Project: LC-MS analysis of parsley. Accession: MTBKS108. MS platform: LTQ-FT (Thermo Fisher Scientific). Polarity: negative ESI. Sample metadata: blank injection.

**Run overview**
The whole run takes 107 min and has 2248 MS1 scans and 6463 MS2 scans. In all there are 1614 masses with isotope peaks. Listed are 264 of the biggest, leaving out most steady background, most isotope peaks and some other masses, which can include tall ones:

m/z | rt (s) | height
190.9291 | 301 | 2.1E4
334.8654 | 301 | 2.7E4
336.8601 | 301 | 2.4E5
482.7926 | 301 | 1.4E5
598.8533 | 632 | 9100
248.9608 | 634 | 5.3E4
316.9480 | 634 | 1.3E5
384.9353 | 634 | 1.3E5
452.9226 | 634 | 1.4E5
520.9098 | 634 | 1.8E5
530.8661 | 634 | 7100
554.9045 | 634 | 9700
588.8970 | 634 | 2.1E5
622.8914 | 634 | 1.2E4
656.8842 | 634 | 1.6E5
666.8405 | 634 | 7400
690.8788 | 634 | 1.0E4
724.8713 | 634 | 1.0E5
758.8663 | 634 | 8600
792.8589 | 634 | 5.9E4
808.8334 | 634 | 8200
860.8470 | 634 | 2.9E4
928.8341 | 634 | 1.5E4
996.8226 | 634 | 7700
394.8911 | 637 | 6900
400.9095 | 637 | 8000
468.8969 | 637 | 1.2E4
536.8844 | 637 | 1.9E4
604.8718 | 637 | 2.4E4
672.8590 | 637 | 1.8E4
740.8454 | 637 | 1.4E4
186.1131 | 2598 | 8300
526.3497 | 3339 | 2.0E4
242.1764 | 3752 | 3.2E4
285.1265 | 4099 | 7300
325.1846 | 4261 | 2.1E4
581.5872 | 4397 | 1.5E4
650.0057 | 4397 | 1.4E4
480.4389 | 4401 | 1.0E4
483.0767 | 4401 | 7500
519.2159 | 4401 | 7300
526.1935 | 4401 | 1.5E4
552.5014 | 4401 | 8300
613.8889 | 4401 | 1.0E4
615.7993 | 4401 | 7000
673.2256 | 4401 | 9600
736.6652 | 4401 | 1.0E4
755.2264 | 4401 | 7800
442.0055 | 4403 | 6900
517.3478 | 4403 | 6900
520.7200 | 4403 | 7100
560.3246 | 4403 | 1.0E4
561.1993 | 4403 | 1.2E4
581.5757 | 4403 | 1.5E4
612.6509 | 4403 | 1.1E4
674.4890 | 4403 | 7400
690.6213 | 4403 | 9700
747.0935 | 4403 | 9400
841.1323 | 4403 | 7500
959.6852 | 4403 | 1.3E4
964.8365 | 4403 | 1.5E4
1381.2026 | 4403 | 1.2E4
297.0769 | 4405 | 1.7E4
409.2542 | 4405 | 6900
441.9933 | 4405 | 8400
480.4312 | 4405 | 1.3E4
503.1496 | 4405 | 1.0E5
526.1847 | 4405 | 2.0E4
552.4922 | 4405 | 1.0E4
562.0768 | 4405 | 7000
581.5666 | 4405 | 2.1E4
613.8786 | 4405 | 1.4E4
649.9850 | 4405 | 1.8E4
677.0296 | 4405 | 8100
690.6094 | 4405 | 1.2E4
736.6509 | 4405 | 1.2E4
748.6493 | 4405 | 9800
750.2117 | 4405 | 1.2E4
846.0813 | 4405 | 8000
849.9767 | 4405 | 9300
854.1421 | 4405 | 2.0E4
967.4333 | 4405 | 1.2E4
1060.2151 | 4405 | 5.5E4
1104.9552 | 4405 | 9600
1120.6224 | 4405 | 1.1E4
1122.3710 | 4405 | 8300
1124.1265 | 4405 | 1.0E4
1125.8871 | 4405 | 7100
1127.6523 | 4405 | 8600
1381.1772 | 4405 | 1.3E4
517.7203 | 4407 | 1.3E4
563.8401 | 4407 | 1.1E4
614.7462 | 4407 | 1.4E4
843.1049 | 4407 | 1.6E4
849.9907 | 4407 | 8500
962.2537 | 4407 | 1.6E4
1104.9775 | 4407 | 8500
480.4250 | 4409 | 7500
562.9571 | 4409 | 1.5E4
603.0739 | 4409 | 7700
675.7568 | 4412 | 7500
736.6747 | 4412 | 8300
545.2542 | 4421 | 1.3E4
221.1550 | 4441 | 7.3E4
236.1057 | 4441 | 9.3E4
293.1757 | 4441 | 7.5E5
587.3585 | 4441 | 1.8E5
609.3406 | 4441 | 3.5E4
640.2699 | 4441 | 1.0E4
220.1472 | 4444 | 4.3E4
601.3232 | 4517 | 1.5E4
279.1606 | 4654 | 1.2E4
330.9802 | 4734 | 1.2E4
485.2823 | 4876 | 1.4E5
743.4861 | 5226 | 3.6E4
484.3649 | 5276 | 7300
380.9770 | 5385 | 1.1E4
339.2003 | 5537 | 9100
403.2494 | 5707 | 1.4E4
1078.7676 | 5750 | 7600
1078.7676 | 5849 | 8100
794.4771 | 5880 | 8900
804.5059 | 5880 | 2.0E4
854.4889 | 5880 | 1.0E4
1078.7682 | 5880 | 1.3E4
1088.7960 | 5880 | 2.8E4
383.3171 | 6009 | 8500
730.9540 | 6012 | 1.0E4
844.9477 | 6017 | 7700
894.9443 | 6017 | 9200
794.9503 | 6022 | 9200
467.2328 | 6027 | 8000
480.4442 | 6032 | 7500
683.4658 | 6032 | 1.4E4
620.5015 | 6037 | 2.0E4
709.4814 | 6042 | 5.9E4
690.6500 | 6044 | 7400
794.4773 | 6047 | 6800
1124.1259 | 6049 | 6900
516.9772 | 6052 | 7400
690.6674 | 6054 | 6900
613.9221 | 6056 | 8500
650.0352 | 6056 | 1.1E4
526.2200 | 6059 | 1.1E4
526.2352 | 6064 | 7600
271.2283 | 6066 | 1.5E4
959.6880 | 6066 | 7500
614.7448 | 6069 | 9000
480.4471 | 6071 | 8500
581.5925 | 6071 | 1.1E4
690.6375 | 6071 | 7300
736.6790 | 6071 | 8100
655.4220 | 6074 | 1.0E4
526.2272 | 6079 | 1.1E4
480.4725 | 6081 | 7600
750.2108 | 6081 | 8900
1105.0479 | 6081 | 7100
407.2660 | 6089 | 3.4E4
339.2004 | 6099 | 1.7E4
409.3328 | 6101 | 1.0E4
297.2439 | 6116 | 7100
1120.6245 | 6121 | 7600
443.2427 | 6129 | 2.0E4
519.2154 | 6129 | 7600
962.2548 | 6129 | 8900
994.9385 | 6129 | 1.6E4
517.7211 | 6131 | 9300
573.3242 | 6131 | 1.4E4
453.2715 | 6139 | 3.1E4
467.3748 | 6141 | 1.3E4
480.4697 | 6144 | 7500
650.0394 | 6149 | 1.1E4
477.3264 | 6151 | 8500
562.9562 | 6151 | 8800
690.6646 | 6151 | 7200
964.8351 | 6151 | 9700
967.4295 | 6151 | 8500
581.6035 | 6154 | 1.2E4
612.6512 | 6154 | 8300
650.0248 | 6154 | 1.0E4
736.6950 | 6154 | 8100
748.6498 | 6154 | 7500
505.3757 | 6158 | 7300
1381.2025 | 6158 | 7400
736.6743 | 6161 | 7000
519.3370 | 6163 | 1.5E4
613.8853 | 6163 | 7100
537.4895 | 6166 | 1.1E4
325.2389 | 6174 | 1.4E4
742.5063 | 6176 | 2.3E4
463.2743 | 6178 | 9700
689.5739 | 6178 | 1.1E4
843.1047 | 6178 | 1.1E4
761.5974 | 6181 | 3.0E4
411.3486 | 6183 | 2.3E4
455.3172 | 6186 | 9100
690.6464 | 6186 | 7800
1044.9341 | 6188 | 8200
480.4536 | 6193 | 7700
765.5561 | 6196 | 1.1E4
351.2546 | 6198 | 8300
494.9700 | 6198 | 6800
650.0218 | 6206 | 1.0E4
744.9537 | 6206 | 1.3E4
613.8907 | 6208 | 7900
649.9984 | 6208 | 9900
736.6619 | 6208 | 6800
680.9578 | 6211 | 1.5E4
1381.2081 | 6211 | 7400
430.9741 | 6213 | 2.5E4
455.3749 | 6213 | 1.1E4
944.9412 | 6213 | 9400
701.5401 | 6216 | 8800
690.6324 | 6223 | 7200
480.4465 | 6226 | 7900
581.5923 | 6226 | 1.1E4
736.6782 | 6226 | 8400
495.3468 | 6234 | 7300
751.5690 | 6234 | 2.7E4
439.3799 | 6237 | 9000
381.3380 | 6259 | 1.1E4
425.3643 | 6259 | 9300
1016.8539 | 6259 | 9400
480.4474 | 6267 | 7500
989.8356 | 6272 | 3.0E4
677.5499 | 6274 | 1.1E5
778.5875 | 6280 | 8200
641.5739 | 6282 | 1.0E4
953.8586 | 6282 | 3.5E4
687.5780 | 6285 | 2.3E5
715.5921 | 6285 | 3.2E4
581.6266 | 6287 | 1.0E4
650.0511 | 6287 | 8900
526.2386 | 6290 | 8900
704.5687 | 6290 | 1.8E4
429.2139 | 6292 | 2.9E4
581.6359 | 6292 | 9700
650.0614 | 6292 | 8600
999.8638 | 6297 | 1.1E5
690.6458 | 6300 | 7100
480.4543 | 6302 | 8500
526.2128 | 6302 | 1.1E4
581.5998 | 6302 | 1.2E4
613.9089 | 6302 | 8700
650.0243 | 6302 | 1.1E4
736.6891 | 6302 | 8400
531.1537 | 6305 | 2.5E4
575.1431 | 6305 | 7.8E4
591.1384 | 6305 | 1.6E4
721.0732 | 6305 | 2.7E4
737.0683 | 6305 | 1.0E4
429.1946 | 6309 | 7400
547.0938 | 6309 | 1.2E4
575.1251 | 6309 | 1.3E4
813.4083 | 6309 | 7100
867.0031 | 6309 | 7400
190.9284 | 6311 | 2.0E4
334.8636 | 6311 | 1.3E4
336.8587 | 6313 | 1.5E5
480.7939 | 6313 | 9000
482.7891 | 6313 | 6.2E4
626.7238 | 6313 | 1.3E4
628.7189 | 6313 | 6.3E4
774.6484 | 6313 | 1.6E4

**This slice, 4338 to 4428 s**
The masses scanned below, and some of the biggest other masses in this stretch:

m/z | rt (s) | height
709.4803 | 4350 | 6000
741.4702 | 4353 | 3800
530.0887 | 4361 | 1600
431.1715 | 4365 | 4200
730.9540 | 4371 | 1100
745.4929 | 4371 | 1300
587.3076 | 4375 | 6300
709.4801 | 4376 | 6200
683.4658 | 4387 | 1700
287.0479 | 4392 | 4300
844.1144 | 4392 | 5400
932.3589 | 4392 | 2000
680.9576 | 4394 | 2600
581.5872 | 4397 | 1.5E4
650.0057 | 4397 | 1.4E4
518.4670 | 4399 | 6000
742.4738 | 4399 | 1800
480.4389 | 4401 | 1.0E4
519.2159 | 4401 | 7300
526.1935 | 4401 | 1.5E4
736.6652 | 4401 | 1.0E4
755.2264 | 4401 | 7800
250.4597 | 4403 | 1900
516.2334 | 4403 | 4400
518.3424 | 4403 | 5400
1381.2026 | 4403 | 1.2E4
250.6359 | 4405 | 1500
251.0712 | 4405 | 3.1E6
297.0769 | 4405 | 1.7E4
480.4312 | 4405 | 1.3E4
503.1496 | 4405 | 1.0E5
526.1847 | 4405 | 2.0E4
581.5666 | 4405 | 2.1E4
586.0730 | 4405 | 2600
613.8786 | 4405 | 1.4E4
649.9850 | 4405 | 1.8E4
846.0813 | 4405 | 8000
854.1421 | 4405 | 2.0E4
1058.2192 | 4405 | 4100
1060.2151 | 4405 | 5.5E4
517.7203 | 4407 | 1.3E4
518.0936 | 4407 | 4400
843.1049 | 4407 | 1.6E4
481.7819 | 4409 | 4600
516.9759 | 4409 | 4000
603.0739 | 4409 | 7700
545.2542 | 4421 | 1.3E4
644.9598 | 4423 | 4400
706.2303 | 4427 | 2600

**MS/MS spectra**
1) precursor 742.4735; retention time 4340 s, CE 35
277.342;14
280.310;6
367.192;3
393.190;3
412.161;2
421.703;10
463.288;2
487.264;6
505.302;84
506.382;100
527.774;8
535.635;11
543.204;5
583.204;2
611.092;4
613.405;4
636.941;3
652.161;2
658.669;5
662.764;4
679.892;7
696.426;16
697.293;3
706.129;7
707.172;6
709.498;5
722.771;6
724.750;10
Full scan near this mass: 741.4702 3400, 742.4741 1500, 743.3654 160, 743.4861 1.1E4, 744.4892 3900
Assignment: Tentative formulas, best first: C39H68NO12-, score 0.21. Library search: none.

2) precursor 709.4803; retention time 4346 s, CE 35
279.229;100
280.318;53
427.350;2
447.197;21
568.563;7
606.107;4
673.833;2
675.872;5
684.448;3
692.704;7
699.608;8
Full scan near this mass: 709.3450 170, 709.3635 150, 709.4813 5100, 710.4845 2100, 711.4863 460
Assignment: Ion formula probably C40H70O8P-. Much of the strong signal is not assigned to this ion.

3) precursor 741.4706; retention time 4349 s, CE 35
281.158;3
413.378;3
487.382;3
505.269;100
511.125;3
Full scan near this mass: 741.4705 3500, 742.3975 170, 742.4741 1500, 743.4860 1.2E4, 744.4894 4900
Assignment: Ion formula probably C40H70O10P-. This ion alone may not settle the call. Much of the strong signal is not assigned to this ion.

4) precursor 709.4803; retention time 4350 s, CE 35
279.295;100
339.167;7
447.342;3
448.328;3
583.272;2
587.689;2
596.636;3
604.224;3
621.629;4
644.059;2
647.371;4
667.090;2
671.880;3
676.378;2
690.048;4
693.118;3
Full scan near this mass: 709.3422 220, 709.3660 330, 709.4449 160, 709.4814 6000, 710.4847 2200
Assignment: Ion formula probably C40H70O8P-. A better scan would help confirm this. Much of the strong signal is not assigned to this ion.

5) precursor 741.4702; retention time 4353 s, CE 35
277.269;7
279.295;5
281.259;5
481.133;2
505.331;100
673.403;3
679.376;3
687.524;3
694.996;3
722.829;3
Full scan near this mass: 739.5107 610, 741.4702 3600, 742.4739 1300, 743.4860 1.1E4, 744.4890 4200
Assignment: Tentatively the lipid PA 36:4 (C39H69O8P, [M+HCOO]-). This ion alone may not settle the call.
Annotated peaks:
- 505.331 C26H50O7P-

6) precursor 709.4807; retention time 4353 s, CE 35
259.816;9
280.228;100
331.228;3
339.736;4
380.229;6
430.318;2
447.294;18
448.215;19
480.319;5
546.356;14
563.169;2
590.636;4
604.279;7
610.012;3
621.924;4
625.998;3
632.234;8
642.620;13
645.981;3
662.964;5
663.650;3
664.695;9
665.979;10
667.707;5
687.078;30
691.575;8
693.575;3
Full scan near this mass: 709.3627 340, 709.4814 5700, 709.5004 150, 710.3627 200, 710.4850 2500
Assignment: Ion formula probably C40H70O8P-. A better scan would help confirm this. Much of the strong signal is not assigned to this ion.

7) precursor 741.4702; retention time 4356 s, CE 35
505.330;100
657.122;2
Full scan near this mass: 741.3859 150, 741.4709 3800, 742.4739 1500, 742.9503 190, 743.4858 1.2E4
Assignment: Tentatively the lipid PA 36:4 (C39H69O8P, [M+HCOO]-). This ion alone may not settle the call.
Annotated peaks:
- 505.330 C26H50O7P-

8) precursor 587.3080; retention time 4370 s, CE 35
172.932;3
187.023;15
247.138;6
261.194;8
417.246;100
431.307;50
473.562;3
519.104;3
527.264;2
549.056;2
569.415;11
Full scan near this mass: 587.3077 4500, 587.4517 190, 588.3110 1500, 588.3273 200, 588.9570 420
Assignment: Tentative formulas, best first: C30H43N4O8-, score 0.17. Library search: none.

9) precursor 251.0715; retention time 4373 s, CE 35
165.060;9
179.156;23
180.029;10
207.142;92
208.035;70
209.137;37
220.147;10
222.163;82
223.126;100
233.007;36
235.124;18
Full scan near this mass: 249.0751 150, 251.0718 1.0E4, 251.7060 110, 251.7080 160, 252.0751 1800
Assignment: Ion formula probably C16H11O3-. A better scan would help confirm this.

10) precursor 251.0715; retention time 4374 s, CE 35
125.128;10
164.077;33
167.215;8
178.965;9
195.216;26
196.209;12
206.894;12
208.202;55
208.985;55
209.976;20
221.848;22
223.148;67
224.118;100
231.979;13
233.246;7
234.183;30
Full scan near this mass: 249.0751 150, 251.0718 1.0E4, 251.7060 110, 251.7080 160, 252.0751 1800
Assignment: Ion formula probably C16H11O3-. A better scan would help confirm this.

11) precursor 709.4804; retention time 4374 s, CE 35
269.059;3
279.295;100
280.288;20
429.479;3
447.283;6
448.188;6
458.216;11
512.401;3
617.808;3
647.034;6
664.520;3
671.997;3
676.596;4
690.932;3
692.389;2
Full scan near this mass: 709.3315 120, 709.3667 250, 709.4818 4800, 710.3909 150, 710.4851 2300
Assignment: Ion formula probably C40H70O8P-. A better scan would help confirm this. Much of the strong signal is not assigned to this ion.

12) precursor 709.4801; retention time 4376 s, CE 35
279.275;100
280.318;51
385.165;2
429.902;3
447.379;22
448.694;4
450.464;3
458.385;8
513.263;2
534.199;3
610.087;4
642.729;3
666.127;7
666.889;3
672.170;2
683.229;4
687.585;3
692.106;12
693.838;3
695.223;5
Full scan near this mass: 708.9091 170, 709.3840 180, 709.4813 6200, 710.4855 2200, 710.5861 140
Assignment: Ion formula probably C40H70O8P-. A better scan would help confirm this. Much of the strong signal is not assigned to this ion.

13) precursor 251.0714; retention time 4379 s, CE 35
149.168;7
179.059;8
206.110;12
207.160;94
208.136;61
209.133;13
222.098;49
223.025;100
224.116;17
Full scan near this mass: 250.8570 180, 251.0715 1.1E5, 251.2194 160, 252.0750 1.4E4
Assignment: Ion formula probably C16H11O3-. A better scan would help confirm this.

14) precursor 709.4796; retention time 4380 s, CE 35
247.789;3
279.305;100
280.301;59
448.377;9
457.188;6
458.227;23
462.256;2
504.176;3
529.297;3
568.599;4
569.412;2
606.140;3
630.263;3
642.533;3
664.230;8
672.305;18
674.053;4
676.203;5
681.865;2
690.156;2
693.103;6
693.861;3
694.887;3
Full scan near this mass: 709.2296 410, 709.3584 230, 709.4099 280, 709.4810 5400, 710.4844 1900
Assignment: Ion formula probably C40H70O8P-. A better scan would help confirm this. Much of the strong signal is not assigned to this ion.

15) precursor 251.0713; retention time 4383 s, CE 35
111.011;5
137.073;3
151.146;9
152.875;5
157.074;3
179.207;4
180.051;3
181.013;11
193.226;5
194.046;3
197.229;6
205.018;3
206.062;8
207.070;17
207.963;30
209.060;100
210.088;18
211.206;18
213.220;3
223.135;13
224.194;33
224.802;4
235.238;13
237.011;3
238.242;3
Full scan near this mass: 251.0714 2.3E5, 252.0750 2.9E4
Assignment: Ion formula probably C16H11O3-. Much of the strong signal is not assigned to this ion.

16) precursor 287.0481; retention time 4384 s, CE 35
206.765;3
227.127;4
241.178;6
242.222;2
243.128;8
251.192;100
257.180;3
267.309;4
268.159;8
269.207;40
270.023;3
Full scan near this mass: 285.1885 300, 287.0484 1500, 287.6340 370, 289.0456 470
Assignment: Ion formula probably C16H12ClO3-. This ion alone may not settle the call. Much of the strong signal is not assigned to this ion.

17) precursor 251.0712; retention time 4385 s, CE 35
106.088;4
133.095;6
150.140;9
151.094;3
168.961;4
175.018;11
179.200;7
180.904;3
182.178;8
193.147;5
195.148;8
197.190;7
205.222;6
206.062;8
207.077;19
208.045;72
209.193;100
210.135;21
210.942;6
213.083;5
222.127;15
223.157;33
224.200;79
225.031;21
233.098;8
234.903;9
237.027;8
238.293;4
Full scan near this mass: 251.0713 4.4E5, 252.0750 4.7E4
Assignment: Ion formula probably C16H11O3-. A better scan would help confirm this. Much of the strong signal is not assigned to this ion.

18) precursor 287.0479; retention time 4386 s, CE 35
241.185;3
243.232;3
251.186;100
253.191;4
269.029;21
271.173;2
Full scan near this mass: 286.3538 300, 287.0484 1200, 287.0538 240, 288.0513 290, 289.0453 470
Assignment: Ion formula probably C16H12ClO3-. This ion alone may not settle the call. Much of the strong signal is not assigned to this ion.

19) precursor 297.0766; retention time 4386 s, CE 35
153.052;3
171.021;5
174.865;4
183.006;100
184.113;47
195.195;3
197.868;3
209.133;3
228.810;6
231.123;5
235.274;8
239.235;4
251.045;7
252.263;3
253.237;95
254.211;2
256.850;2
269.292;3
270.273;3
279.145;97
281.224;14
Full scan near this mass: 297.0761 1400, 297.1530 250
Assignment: Ion formula probably C17H13O5-. This ion alone may not settle the call. Much of the strong signal is not assigned to this ion.

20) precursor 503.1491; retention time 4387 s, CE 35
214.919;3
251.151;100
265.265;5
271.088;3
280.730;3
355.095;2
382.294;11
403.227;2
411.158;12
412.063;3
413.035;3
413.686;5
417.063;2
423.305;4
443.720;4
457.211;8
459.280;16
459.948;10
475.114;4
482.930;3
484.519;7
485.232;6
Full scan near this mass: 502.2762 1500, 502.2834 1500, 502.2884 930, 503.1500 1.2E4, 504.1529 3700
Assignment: Tentative formulas, best first: C25H28O9P-, score 0.14. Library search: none.

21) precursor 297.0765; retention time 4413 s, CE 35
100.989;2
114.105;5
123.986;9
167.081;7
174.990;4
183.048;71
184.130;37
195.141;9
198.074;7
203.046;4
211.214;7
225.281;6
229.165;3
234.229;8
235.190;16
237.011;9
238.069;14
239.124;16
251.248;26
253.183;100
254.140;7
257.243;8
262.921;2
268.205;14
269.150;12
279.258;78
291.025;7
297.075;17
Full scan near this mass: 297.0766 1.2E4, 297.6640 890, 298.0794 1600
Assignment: Ion formula probably C17H13O5-. A better scan would help confirm this. Much of the strong signal is not assigned to this ion.

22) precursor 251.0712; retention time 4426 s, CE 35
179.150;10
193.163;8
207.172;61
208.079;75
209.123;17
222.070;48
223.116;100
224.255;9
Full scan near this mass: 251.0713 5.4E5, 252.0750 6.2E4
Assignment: Ion formula probably C16H11O3-. A better scan would help confirm this.

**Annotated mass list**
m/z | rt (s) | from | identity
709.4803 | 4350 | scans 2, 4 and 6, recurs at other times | tentatively C40H70O8P- (the spectrum may be mixed) (perhaps background, or a peak's tail)
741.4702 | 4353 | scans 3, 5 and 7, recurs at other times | tentatively PA 36:4, C39H69O8P [M+HCOO]- (perhaps background, or a peak's tail)
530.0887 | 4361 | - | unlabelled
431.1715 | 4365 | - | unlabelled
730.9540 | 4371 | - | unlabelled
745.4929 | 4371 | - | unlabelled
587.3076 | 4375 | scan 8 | unlabelled
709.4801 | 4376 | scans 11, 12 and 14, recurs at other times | tentatively C40H70O8P- (the spectrum may be mixed) (perhaps background, or a peak's tail)
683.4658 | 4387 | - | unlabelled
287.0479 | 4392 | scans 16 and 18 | tentatively C16H12ClO3- (the spectrum may be mixed)
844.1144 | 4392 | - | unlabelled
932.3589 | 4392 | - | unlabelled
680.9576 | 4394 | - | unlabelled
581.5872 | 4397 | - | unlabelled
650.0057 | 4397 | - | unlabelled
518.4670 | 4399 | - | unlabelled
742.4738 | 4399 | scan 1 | unlabelled
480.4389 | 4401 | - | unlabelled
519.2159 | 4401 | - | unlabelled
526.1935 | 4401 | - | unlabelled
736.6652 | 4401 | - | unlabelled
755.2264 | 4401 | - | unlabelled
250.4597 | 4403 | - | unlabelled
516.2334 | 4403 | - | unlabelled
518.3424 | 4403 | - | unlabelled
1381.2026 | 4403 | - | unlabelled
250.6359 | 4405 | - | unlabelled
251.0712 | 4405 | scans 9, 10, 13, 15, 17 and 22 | tentatively C16H11O3-
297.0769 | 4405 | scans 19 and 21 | tentatively C17H13O5- (the spectrum may be mixed)
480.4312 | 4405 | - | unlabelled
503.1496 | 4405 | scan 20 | unlabelled
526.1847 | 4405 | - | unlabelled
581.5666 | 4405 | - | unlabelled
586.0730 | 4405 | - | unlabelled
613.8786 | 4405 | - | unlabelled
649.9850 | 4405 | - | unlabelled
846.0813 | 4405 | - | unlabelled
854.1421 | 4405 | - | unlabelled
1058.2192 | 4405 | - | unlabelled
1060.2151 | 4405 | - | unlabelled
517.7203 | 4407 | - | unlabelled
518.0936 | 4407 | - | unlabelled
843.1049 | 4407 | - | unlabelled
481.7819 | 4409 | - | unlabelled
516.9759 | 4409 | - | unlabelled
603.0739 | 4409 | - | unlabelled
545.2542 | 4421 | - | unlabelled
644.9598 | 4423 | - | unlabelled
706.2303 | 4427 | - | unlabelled